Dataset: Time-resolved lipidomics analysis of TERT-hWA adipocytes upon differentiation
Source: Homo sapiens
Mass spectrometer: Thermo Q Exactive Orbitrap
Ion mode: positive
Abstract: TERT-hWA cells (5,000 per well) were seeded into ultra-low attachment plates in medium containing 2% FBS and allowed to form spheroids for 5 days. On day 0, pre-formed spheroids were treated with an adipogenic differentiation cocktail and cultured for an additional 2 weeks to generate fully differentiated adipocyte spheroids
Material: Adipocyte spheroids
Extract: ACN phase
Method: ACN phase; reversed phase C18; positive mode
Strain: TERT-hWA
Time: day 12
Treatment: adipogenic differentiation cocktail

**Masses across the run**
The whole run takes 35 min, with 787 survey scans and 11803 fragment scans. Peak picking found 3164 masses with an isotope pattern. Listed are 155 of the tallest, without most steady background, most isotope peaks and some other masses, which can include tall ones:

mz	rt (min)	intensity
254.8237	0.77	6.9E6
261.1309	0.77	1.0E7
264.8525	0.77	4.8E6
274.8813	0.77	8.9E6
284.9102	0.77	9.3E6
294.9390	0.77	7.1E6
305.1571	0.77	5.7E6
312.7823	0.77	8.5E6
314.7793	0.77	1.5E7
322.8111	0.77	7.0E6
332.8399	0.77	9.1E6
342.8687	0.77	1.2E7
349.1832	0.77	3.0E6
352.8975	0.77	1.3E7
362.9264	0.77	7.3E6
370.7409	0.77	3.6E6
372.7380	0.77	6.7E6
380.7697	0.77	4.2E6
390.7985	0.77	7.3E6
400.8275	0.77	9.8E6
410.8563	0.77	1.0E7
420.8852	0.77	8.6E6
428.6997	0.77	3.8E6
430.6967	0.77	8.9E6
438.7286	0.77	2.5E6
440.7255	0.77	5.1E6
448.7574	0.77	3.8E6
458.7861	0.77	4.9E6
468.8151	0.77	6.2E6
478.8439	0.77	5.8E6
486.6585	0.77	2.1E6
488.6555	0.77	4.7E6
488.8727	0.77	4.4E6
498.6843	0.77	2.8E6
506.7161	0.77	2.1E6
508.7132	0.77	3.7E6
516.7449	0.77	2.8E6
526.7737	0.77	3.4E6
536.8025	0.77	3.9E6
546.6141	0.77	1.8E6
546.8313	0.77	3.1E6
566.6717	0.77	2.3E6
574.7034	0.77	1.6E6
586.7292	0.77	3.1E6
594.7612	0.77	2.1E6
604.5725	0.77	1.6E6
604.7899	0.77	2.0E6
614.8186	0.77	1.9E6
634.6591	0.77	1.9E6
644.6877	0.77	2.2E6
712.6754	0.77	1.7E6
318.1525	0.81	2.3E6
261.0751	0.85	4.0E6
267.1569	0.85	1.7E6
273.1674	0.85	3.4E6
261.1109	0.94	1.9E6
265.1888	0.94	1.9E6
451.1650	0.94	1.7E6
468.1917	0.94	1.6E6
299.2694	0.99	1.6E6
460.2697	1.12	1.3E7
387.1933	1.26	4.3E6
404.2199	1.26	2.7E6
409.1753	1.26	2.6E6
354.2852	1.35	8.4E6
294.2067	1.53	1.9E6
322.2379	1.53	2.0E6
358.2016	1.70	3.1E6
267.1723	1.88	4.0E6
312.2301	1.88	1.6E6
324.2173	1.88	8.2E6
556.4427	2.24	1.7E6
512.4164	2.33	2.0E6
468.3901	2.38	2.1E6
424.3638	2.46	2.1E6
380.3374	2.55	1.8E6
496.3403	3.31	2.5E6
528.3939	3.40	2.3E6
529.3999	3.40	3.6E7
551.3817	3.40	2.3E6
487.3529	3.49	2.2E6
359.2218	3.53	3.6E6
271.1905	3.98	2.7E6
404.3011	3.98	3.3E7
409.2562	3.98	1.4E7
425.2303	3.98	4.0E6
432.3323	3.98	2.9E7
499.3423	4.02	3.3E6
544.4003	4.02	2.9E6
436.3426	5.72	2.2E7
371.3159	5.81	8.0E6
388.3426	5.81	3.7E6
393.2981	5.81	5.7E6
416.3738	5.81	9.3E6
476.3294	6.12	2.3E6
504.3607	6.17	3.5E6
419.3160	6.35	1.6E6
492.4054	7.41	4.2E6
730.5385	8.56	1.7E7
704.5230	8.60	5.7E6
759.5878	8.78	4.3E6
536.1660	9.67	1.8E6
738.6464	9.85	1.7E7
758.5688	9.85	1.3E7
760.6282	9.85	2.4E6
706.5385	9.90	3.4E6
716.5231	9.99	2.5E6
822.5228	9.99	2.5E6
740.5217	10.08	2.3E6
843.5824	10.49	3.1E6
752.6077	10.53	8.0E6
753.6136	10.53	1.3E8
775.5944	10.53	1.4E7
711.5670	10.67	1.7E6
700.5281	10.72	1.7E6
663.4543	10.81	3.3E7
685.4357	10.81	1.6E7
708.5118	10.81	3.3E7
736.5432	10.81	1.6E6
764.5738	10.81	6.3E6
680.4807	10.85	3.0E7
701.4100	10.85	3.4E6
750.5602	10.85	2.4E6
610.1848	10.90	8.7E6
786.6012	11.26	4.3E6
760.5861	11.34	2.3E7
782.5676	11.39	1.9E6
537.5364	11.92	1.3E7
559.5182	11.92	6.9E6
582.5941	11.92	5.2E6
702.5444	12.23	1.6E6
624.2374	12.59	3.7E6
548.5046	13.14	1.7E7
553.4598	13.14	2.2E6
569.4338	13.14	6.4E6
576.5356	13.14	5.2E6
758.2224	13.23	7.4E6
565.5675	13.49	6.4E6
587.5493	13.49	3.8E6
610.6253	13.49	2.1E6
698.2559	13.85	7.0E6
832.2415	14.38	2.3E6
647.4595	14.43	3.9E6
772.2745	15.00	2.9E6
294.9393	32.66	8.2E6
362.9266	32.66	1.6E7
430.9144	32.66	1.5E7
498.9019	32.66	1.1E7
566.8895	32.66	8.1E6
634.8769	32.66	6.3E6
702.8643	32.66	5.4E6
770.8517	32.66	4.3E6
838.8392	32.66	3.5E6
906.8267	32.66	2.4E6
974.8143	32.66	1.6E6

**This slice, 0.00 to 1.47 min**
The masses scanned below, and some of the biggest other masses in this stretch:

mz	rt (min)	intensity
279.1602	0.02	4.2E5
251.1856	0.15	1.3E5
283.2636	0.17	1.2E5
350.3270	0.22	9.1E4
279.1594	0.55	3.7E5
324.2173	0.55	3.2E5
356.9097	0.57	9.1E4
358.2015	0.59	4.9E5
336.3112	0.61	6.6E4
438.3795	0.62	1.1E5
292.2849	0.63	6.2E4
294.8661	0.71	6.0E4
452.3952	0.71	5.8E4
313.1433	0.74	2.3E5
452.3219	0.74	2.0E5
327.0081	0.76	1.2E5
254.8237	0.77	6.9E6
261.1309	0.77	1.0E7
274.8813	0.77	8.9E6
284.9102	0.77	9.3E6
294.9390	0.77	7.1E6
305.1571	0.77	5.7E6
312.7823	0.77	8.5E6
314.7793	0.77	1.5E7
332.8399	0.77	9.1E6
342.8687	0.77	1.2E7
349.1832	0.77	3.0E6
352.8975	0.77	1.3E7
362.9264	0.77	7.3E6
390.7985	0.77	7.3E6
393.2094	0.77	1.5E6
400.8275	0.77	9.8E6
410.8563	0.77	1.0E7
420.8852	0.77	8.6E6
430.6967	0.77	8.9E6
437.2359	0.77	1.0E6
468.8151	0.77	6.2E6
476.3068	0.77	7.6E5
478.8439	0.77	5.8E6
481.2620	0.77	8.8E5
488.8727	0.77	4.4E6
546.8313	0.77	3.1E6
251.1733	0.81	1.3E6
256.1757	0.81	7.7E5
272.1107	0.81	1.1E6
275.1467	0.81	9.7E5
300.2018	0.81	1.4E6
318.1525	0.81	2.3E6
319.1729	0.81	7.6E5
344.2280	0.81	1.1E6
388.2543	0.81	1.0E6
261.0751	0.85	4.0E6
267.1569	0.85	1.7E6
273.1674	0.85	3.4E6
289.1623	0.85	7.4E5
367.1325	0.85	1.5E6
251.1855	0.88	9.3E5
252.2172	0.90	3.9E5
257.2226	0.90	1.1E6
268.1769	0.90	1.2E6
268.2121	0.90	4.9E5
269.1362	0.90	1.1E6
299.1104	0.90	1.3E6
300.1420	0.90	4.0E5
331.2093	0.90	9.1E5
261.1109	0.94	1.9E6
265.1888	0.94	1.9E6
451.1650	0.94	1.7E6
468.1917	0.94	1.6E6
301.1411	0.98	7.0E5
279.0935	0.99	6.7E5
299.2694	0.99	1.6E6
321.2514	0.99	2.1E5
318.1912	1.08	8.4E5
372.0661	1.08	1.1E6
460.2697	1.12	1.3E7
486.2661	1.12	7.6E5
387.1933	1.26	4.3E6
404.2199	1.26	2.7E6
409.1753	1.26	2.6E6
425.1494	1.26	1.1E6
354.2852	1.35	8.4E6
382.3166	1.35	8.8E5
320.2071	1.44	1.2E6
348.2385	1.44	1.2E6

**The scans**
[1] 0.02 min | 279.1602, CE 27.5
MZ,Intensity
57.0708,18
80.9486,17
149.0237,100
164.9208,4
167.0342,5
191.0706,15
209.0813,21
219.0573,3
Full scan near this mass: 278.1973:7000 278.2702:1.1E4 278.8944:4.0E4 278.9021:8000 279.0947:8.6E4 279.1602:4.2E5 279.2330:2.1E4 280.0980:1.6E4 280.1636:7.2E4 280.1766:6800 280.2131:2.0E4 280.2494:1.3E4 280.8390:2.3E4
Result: Ion C16H23O4+, likely [M+H]+ of C16H22O4; structure open. (p = 0.95). Likely class: Benzene and substituted derivatives.
Assigned peaks: 57.0708: C4H9+; 149.0237: C8H5O3+; 167.0342: C8H7O4+; 191.0706: C11H11O3+; 209.0813: C11H13O4+
Possible structures for C16H22O4 [M+H]+ (probability): 2-O-pentan-2-yl 1-O-propyl benzene-1,2-dicarboxylate, CCCOC(=O)c1ccccc1C(=O)OC(C)CCC 6%; Dibutyl phthalate, CCCCOC(=O)c1ccccc1C(=O)OCCCC 4%; Diisobutyl phthalate, CC(C)COC(=O)c1ccccc1C(=O)OCC(C)C 3%; not listed 87%

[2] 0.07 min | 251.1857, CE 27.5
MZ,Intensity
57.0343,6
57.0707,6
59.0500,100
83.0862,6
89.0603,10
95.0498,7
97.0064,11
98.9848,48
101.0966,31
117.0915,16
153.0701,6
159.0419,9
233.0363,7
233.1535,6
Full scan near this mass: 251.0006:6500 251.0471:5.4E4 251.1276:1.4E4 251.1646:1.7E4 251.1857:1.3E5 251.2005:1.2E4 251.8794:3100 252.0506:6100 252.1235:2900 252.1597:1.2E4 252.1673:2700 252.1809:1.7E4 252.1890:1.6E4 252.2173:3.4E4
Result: Ion C12H27O5+, likely [M+H]+ of C12H26O5; structure open. (p = 0.97). Likely class: Organooxygen compounds.
Assigned peaks: 57.0343: C3H5O+; 57.0707: C4H9+; 59.0500: C3H7O+; 83.0862: C6H11+; 89.0603: C4H9O2+; 95.0498: C6H7O+; 101.0966: C6H13O+; 117.0915: C6H13O2+
Possible structures for C12H26O5 [M+H]+ (probability): Tetrapropylene glycol, CC(O)COC(C)COC(C)COC(C)CO 31%; 1-[2-[2-(2-hydroxypropoxy)propoxy]propoxy]propan-2-ol, CC(O)COCC(C)OCC(C)OCC(C)O 6%; 3-[3-[3-(3-hydroxypropoxy)propoxy]propoxy]propan-1-ol, OCCCOCCCOCCCOCCCO 5%; CC(O)COC(C)COCC(C)OCC(C)O 3%; not listed 55%

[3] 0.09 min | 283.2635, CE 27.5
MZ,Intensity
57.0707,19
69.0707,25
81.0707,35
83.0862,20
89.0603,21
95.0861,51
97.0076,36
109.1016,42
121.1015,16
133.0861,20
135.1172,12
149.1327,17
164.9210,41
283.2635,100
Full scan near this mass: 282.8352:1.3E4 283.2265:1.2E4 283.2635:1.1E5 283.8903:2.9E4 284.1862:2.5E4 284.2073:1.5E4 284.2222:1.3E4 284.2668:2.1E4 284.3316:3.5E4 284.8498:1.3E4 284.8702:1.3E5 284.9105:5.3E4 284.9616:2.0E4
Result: Ion C18H35O2+, likely [M+H]+ of C18H34O2; structure open. (p = 0.91).
Assigned peaks: 57.0707: C4H9+; 69.0707: C5H9+; 81.0707: C6H9+; 83.0862: C6H11+; 95.0861: C7H11+; 109.1016: C8H13+; 121.1015: C9H13+; 135.1172: C10H15+; 149.1327: C11H17+; 283.2635: C18H35O2+ precursor

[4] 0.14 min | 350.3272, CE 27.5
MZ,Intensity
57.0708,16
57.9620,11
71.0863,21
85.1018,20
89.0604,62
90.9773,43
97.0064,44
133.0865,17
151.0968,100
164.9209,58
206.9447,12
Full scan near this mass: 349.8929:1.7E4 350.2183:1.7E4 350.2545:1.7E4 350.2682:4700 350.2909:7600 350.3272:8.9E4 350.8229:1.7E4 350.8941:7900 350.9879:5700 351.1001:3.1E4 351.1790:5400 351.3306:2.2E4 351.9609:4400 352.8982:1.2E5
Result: Ion C19H44NO4+, likely [M+NH4]+ of C19H40O4; structure open. (p = 0.91). Likely class: Organooxygen compounds.
Assigned peaks: 57.0708: C4H9+; 71.0863: C5H11+; 85.1018: C6H13+; 151.0968: C6H15O4+
Possible structures for C19H40O4 [M+NH4]+ (probability): 2-[2-(2-tridecoxyethoxy)ethoxy]ethanol, CCCCCCCCCCCCCOCCOCCOCCO 49%; 2-[2-(2-tridecan-2-yloxyethoxy)ethoxy]ethanol, CCCCCCCCCCCC(C)OCCOCCOCCO 5%; not listed 46%

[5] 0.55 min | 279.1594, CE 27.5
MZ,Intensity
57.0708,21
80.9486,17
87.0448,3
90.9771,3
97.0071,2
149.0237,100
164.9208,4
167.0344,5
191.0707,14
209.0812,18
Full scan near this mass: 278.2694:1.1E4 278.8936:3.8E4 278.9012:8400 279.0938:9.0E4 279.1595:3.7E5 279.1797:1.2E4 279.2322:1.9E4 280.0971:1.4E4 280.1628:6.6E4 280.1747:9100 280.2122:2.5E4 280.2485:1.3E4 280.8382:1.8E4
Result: Ion C16H23O4+, likely [M+H]+ of C16H22O4; structure open. (p = 0.95). Likely class: Benzene and substituted derivatives.
Assigned peaks: 57.0708: C4H9+; 149.0237: C8H5O3+; 167.0344: C8H7O4+; 191.0707: C11H11O3+; 209.0812: C11H13O4+
Possible structures for C16H22O4 [M+H]+ (probability): 2-O-pentan-2-yl 1-O-propyl benzene-1,2-dicarboxylate, CCCOC(=O)c1ccccc1C(=O)OC(C)CCC 6%; Dibutyl phthalate, CCCCOC(=O)c1ccccc1C(=O)OCCCC 4%; Diisobutyl phthalate, CC(C)COC(=O)c1ccccc1C(=O)OCC(C)C 3%; not listed 87%

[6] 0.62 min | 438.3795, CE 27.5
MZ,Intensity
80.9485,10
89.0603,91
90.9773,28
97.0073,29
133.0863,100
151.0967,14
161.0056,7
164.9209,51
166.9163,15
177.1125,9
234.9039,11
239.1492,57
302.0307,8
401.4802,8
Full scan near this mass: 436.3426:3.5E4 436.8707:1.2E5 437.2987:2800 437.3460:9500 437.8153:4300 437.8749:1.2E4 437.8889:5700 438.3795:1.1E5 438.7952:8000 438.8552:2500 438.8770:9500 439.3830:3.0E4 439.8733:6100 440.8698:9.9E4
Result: Ion C23H52NO6+, likely [M+NH4]+ of C23H48O6; structure open. (p = 0.94). Likely class: Organooxygen compounds.
Assigned peaks: 151.0967: C6H15O4+; 239.1492: C10H23O6+
Possible structures for C23H48O6 [M+NH4]+ (probability): 2-[2-[2-[2-(2-tridecoxyethoxy)ethoxy]ethoxy]ethoxy]ethanol, CCCCCCCCCCCCCOCCOCCOCCOCCOCCO 31%; CCCCCCCCCCCC(C)OCCOCCOCCOCCOCCO (in silico) 5%; not listed 64%

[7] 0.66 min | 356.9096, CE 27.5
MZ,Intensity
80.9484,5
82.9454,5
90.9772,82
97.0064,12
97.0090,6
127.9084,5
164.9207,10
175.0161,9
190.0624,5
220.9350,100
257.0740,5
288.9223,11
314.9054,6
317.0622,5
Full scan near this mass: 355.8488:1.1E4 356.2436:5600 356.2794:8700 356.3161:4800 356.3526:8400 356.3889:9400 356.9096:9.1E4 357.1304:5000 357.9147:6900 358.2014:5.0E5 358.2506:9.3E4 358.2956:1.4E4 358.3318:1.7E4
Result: Likely inorganic or metal-containing ion. This scan alone may not settle the call. (p = 0.78)

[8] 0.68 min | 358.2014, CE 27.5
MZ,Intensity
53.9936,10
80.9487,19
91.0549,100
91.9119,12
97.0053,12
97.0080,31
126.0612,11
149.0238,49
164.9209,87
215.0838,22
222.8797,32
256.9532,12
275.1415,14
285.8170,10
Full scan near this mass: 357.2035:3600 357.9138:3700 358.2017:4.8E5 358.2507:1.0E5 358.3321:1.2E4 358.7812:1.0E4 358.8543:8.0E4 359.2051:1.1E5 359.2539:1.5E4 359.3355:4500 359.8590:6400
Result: Best ion formula, uncertain: C21H28NO4+. This scan alone may not settle the call. Much of the strong signal is not assigned to this ion.

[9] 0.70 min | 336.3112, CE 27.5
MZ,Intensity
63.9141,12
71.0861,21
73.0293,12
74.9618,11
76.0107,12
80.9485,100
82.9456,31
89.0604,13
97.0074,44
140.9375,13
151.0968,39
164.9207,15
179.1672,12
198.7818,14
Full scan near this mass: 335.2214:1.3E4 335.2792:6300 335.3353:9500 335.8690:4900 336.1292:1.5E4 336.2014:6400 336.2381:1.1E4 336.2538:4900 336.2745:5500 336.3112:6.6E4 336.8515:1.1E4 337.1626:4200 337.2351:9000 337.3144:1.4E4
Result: Best ion formula, uncertain: C18H42NO4+. This scan alone may not settle the call. Much of the strong signal is not assigned to this ion.

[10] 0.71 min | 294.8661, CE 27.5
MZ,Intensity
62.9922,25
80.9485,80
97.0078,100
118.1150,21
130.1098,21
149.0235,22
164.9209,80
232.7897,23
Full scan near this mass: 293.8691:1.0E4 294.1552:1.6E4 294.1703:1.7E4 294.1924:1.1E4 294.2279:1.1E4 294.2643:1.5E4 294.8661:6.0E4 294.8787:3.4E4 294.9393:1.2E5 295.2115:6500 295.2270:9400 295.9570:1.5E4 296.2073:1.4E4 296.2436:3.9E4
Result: Likely inorganic or metal-containing ion. This scan alone may not settle the call. (p = 0.78) The spectrum may be mixed.

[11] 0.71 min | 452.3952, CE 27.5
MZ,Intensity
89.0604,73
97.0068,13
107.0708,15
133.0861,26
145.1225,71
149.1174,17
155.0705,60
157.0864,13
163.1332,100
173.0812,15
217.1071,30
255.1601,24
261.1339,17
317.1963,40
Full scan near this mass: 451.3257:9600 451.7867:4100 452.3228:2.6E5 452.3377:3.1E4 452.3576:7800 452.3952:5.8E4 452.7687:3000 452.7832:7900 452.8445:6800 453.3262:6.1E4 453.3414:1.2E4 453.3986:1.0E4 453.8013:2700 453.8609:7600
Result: Ion C24H54NO6+, likely [M+NH4]+ of C24H50O6; structure open. This scan alone may not settle the call. (p = 0.75) The spectrum may be mixed.
Assigned peaks: 107.0708: C4H11O3+; 145.1225: C8H17O2+; 149.1174: C7H17O3+; 155.0705: C8H11O3+; 157.0864: C8H13O3+; 163.1332: C8H19O3+; 173.0812: C8H13O4+
Possible structures for C24H50O6 [M+NH4]+ (probability): CCCCCCCCCCCCCCOCCOCCOCCOCCOCCO 21%; CCCCCCCCCCOCCOCCOCCOCCOCCOCCCC 6%; not listed 73%

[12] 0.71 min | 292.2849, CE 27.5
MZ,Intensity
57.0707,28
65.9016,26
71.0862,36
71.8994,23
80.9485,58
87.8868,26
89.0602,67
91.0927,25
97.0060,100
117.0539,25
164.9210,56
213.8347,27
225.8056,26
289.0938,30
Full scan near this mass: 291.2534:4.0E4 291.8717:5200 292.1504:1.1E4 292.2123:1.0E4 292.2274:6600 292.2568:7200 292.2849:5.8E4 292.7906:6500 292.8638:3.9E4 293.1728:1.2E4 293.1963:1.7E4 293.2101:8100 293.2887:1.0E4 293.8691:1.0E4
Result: Ion formula C16H38NO3+; adduct and structure open. This scan alone may not settle the call. Much of the strong signal is not assigned to this ion.

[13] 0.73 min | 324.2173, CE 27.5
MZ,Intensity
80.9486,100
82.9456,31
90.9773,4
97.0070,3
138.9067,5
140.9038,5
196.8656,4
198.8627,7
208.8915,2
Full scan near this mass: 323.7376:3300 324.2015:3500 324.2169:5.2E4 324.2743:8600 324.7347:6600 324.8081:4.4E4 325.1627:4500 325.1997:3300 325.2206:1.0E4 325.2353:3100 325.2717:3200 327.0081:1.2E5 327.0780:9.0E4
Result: Best ion formula, uncertain: C18H30NO4+. Much of the strong signal is not assigned to this ion.

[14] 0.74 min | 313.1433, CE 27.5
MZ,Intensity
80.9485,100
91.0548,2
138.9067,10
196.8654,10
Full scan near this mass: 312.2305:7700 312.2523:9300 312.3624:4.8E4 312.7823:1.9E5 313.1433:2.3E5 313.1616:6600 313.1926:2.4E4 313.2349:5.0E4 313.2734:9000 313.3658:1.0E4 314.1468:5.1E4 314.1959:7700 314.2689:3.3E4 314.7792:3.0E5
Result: Ion formula C19H21O4+; adduct and structure open. This scan alone may not settle the call. Much of the strong signal is not assigned to this ion. The spectrum may be mixed.

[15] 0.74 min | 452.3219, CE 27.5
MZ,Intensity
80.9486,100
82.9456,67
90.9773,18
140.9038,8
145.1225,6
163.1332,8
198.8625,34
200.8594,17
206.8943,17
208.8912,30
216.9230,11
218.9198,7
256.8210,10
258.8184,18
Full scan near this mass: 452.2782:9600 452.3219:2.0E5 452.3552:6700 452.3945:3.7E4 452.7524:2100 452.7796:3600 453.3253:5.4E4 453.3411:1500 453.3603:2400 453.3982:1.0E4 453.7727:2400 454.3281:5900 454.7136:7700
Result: Ion formula C22H46NO8+; adduct and structure open. This scan alone may not settle the call. Much of the strong signal is not assigned to this ion.

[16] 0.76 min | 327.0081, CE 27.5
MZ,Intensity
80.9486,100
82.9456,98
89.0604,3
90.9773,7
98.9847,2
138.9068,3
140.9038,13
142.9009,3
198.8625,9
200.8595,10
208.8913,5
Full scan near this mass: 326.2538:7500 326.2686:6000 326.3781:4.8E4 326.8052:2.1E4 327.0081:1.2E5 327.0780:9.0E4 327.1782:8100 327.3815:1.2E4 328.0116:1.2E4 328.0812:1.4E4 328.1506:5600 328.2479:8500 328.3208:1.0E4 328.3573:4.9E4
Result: Likely inorganic or metal-containing ion. (p = 0.80) The spectrum may be mixed.

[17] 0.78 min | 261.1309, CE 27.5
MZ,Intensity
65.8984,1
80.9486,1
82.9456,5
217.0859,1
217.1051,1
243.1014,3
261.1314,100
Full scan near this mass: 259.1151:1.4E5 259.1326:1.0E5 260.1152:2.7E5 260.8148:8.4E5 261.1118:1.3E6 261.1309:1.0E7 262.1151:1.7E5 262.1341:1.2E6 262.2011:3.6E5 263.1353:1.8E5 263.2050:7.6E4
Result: Best ion formula, uncertain: C10H22NaO6+.

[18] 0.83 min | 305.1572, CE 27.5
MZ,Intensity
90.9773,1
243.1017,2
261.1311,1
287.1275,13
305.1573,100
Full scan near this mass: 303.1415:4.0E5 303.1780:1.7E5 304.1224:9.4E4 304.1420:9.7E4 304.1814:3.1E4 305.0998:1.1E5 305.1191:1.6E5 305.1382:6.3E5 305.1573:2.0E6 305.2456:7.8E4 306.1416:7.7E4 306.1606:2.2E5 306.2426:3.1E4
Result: Ion formula C12H26NaO7+; adduct and structure open.

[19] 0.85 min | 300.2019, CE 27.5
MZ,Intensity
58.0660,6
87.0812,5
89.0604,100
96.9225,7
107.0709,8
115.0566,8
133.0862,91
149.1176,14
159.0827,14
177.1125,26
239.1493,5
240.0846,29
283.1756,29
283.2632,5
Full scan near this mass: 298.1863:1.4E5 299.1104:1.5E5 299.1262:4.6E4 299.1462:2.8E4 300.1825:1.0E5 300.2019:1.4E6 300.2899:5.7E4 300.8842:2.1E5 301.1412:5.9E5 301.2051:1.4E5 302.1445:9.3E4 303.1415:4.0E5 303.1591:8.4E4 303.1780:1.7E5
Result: [M+NH4]+ of C12H26O7: Hexaethylene glycol, OCCOCCOCCOCCOCCOCCO. (p = 0.90). Likely class: Organooxygen compounds.
Assigned peaks: 87.0812: C5H11O+; 89.0604: C4H9O2+; 107.0709: C4H11O3+; 133.0862: C6H13O3+; 149.1176: C7H17O3+; 239.1493: C10H23O6+; 283.1756: C12H27O7+
Possible structures for C12H26O7 [M+NH4]+ (probability): Hexaethylene glycol, OCCOCCOCCOCCOCCOCCO 90%; not listed 10%

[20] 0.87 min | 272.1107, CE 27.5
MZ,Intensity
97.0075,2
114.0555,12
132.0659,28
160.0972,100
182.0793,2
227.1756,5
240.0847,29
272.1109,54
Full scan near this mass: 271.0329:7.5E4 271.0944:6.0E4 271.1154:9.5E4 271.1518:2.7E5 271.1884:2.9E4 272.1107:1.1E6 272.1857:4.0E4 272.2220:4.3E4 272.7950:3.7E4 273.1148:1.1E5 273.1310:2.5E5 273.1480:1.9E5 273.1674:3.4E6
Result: Losses from the precursor: CH4O to 240.0847. Fragments with one fitting formula: 160.0972 C7H14NO3+, 132.0659 C5H10NO3+, 114.0555 C5H8NO2+. Candidate ion formulas, none certain: C10H19NNaO6+, score 0.45. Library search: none.

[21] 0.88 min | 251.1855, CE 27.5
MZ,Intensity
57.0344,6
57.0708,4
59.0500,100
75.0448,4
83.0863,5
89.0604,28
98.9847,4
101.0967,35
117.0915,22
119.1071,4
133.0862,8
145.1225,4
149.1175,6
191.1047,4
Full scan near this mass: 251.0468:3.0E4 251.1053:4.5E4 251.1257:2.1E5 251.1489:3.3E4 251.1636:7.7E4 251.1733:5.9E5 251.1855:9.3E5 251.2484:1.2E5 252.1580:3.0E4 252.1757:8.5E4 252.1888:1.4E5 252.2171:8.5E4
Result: Ion C12H27O5+, likely [M+H]+ of C12H26O5; structure open. (p = 0.95).
Assigned peaks: 57.0344: C3H5O+; 59.0500: C3H7O+; 83.0863: C6H11+; 89.0604: C4H9O2+; 101.0967: C6H13O+; 117.0915: C6H13O2+; 133.0862: C6H13O3+; 149.1175: C7H17O3+

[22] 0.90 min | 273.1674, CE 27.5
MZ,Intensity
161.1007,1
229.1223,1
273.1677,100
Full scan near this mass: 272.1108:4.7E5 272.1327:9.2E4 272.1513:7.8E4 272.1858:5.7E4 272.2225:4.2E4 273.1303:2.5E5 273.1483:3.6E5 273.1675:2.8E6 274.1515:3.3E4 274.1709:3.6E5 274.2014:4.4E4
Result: Ion formula C12H26NaO5+; adduct and structure open. This ion alone may not settle the call.

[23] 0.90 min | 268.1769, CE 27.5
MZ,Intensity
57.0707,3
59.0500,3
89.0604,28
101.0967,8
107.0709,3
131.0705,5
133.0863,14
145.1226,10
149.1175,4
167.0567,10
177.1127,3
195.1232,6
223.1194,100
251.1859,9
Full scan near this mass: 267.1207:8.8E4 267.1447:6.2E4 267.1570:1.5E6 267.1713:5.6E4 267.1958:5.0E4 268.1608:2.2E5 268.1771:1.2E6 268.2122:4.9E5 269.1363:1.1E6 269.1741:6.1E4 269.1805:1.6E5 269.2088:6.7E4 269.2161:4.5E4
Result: Best ion formula, uncertain: C11H26NO6+. This scan alone may not settle the call.

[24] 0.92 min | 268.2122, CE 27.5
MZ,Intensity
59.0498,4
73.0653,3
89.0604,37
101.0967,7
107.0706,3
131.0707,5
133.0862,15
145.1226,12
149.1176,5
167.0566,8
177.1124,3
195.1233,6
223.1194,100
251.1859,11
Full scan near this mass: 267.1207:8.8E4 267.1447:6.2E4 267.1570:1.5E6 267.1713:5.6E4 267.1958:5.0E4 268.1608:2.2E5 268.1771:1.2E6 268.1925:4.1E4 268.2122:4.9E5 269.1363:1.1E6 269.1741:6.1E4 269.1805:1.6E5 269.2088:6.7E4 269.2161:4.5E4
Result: Ion formula C12H30NO5+; adduct and structure open. The spectrum may be mixed.

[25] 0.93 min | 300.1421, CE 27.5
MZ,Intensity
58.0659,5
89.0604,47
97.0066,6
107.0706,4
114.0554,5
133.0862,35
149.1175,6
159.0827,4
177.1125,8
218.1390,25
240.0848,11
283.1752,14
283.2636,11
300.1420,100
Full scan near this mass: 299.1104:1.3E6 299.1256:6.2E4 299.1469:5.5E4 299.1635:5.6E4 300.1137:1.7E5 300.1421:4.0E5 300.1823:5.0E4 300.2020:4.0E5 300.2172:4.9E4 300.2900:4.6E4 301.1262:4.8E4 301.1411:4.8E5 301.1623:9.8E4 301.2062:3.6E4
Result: Best ion formula, uncertain: C12H23NNaO6+. This ion alone may not settle the call. (p = 0.76) The spectrum may be mixed.
Assigned peaks: 58.0659: C3H8N+; 89.0604: C4H9O2+; 107.0706: C4H11O3+; 114.0554: C5H8NO2+; 133.0862: C6H13O3+; 149.1175: C7H17O3+; 177.1125: C8H17O4+; 218.1390: C10H20NO4+; 240.0848: C9H15NNaO5+; 300.1420: C12H23NNaO6+ precursor

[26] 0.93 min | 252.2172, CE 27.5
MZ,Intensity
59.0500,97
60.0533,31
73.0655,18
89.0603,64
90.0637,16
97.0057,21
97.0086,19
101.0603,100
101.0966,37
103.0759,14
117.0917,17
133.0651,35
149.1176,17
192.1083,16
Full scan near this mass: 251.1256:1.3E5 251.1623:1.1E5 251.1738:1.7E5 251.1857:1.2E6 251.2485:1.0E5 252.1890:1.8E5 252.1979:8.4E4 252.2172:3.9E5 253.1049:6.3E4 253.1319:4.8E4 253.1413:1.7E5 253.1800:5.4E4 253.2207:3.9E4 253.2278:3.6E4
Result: Ion C12H30NO4+, likely [M+NH4]+ of C12H26O4; structure open. (p = 0.76) The spectrum may be mixed.
Assigned peaks: 59.0500: C3H7O+; 73.0655: C4H9O+; 89.0603: C4H9O2+; 101.0603: C5H9O2+; 101.0966: C6H13O+; 103.0759: C5H11O2+; 117.0917: C6H13O2+; 149.1176: C7H17O3+

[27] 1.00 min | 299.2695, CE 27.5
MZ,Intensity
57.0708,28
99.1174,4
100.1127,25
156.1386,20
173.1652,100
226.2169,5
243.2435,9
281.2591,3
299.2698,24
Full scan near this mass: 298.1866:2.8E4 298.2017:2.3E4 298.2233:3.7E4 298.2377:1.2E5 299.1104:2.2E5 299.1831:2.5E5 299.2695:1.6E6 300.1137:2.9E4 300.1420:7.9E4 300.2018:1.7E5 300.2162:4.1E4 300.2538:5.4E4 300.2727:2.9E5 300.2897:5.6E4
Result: Ion formula C17H35N2O2+; adduct and structure open. (p = 1.00).
Assigned peaks: 57.0708: C4H9+; 99.1174: C7H15+; 100.1127: C6H14N+; 156.1386: C9H18NO+; 173.1652: C9H21N2O+; 226.2169: C14H28NO+; 243.2435: C14H31N2O+; 299.2698: C17H35N2O2+ precursor

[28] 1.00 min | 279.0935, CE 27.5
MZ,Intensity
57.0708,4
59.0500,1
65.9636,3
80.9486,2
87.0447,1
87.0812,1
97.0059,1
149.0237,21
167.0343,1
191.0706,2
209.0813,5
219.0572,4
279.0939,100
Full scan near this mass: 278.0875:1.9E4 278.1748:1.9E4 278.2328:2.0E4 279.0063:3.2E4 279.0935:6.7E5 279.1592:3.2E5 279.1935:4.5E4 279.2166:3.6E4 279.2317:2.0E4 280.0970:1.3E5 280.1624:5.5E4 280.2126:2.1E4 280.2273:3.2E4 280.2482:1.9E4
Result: Ion formula C18H16OP+; adduct and structure open. This scan alone may not settle the call.

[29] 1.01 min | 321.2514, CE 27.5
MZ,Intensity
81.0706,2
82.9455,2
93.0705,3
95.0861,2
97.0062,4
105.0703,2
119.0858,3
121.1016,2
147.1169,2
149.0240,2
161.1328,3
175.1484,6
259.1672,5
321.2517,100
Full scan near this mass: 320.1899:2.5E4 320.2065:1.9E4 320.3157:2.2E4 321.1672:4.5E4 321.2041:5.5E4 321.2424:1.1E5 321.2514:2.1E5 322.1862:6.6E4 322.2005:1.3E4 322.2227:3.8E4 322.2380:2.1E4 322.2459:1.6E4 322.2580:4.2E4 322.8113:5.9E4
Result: Ion formula C17H34N2NaO2+; adduct and structure open. This ion alone may not settle the call. (p = 0.98).
Assigned peaks: 81.0706: C6H9+; 93.0705: C7H9+; 95.0861: C7H11+; 105.0703: C8H9+; 119.0858: C9H11+; 121.1016: C9H13+; 147.1169: C11H15+; 161.1328: C12H17+; 175.1484: C13H19+; 321.2517: C17H34N2NaO2+ precursor

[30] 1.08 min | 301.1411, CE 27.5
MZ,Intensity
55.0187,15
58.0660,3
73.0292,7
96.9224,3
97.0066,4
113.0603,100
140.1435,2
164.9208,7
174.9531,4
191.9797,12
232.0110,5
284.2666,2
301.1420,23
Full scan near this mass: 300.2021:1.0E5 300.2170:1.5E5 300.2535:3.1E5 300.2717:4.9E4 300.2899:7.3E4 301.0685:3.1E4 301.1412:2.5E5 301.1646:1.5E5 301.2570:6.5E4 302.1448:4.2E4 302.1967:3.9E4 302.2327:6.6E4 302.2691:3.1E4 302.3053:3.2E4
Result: Best ion formula, uncertain: C16H22NaO4+. This scan alone may not settle the call. (p = 0.69) The spectrum may be mixed.
Assigned peaks: 55.0187: C3H3O+; 73.0292: C3H5O2+; 113.0603: C6H9O2+; 301.1420: C16H22NaO4+ precursor

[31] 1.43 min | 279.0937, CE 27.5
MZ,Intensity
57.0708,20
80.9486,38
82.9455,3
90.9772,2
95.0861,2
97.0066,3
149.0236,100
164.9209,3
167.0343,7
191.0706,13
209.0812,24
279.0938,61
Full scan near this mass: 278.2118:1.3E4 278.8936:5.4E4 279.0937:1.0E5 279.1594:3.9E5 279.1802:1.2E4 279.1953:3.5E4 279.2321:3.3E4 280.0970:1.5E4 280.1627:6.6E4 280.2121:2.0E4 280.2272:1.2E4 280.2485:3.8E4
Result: Best ion formula, uncertain: C18H16OP+. This spectrum alone may not be enough to confirm it. Much of the strong signal is not assigned to this ion. The spectrum may be mixed.

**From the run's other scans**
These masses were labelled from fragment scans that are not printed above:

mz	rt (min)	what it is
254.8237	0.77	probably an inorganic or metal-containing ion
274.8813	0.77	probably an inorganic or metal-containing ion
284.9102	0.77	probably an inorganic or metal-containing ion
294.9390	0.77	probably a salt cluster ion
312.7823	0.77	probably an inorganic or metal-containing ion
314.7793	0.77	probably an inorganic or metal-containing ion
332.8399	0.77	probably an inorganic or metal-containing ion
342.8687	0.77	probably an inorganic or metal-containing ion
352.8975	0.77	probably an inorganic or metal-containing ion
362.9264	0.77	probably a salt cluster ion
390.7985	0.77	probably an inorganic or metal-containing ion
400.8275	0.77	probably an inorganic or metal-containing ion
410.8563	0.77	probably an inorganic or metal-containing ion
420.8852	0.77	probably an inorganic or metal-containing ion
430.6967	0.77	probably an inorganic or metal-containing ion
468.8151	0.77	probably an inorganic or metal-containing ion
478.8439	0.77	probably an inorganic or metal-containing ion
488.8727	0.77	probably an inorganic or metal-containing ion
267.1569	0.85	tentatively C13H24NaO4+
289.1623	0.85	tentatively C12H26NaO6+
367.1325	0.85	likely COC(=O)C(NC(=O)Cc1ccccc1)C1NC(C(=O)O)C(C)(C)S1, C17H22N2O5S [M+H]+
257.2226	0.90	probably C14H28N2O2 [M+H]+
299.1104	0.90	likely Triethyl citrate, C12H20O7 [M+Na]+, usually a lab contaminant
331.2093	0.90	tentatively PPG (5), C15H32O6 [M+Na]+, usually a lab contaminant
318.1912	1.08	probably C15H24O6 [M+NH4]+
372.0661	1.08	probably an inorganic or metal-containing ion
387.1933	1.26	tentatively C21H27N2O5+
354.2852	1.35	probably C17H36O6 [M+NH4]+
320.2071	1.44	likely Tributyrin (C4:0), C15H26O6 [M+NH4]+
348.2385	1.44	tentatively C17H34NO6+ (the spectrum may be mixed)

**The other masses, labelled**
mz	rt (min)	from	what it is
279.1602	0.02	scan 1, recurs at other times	probably C16H22O4 [M+H]+ (perhaps background, or a peak's tail)
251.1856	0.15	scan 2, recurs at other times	probably C12H26O5 [M+H]+ (perhaps background, or a peak's tail)
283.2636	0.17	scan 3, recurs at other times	probably C18H34O2 [M+H]+ (perhaps background, or a peak's tail)
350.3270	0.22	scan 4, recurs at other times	probably C19H40O4 [M+NH4]+ (perhaps background, or a peak's tail)
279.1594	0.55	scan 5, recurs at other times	probably C16H22O4 [M+H]+ (perhaps background, or a peak's tail)
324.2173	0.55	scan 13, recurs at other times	tentatively C18H30NO4+ (the spectrum may be mixed) (perhaps background, or a peak's tail)
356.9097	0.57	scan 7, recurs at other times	probably an inorganic or metal-containing ion (perhaps background, or a peak's tail)
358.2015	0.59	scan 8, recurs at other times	tentatively C21H28NO4+ (the spectrum may be mixed) (perhaps background, or a peak's tail)
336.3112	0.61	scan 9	tentatively C18H42NO4+ (the spectrum may be mixed)
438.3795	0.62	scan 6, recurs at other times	probably C23H48O6 [M+NH4]+ (perhaps background, or a peak's tail)
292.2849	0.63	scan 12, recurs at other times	probably C16H38NO3+ (the spectrum may be mixed) (perhaps background, or a peak's tail)
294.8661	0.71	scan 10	probably an inorganic or metal-containing ion
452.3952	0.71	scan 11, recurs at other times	probably C24H50O6 [M+NH4]+ (the spectrum may be mixed) (perhaps background, or a peak's tail)
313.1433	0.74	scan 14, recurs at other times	probably C19H21O4+ (the spectrum may be mixed) (perhaps background, or a peak's tail)
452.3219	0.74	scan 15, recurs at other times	probably C22H46NO8+ (the spectrum may be mixed) (perhaps background, or a peak's tail)
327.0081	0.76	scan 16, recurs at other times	probably an inorganic or metal-containing ion (perhaps background, or a peak's tail)
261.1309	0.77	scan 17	tentatively C10H22NaO6+, in a PEG-type series, so probably a contaminant
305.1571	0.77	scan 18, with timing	probably [M+Na]+ of the molecule that gives 300.2018 (Hexaethylene glycol), usually a lab contaminant
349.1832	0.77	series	likely an ethoxylated polymer, one of a series with steps of C2H4O
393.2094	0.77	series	likely an ethoxylated polymer, one of a series with steps of C2H4O
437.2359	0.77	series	likely an ethoxylated polymer, one of a series with steps of C2H4O
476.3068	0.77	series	likely an ethoxylated polymer, one of a series with steps of C2H4O
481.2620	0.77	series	likely an ethoxylated polymer, one of a series with steps of C2H4O
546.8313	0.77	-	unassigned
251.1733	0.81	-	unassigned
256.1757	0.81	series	likely an ethoxylated polymer, one of a series with steps of C2H4O
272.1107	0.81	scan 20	unassigned
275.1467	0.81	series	likely an ethoxylated polymer, one of a series with steps of C2H4O
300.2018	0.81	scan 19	Hexaethylene glycol, C12H26O7 [M+NH4]+, usually a lab contaminant
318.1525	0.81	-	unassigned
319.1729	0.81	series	likely an ethoxylated polymer, one of a series with steps of C2H4O
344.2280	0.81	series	likely an ethoxylated polymer, one of a series with steps of C2H4O
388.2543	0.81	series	likely an ethoxylated polymer, one of a series with steps of C2H4O
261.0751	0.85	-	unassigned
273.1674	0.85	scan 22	probably C12H26NaO5+
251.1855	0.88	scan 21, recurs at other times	probably C12H26O5 [M+H]+ (perhaps background, or a peak's tail)
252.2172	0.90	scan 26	probably C12H26O4 [M+NH4]+ (the spectrum may be mixed)
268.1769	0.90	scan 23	tentatively C11H26NO6+
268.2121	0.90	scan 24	probably C12H30NO5+ (the spectrum may be mixed)
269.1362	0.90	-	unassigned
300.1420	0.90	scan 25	tentatively C12H23NNaO6+ (the spectrum may be mixed)
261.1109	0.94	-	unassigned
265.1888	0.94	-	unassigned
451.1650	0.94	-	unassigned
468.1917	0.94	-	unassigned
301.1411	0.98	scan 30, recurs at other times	tentatively C16H22NaO4+ (the spectrum may be mixed) (perhaps background, or a peak's tail)
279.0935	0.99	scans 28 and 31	probably C18H16OP+
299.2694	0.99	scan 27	C17H35N2O2+
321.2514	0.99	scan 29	probably C17H34N2NaO2+
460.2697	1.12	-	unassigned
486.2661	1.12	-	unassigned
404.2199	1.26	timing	probably [M+NH4]+ of the molecule that gives 387.1933 (tentatively C21H26N2O5)
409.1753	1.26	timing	probably [M+Na]+ of the molecule that gives 387.1933 (tentatively C21H26N2O5)
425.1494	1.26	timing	probably [M+K]+ of the molecule that gives 387.1933 (tentatively C21H26N2O5)
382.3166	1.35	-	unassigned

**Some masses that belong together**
- At 0.81 min, 2 masses probably come from one molecule, Hexaethylene glycol (C12H26O7), usually a lab contaminant: 300.2018 [M+NH4]+ and 305.1571 [M+Na]+.
- At 1.26 min, 4 masses probably come from one molecule, C21H26N2O5: 387.1933 [M+H]+, 409.1753 [M+Na]+, 404.2199 [M+NH4]+ and 425.1494 [M+K]+.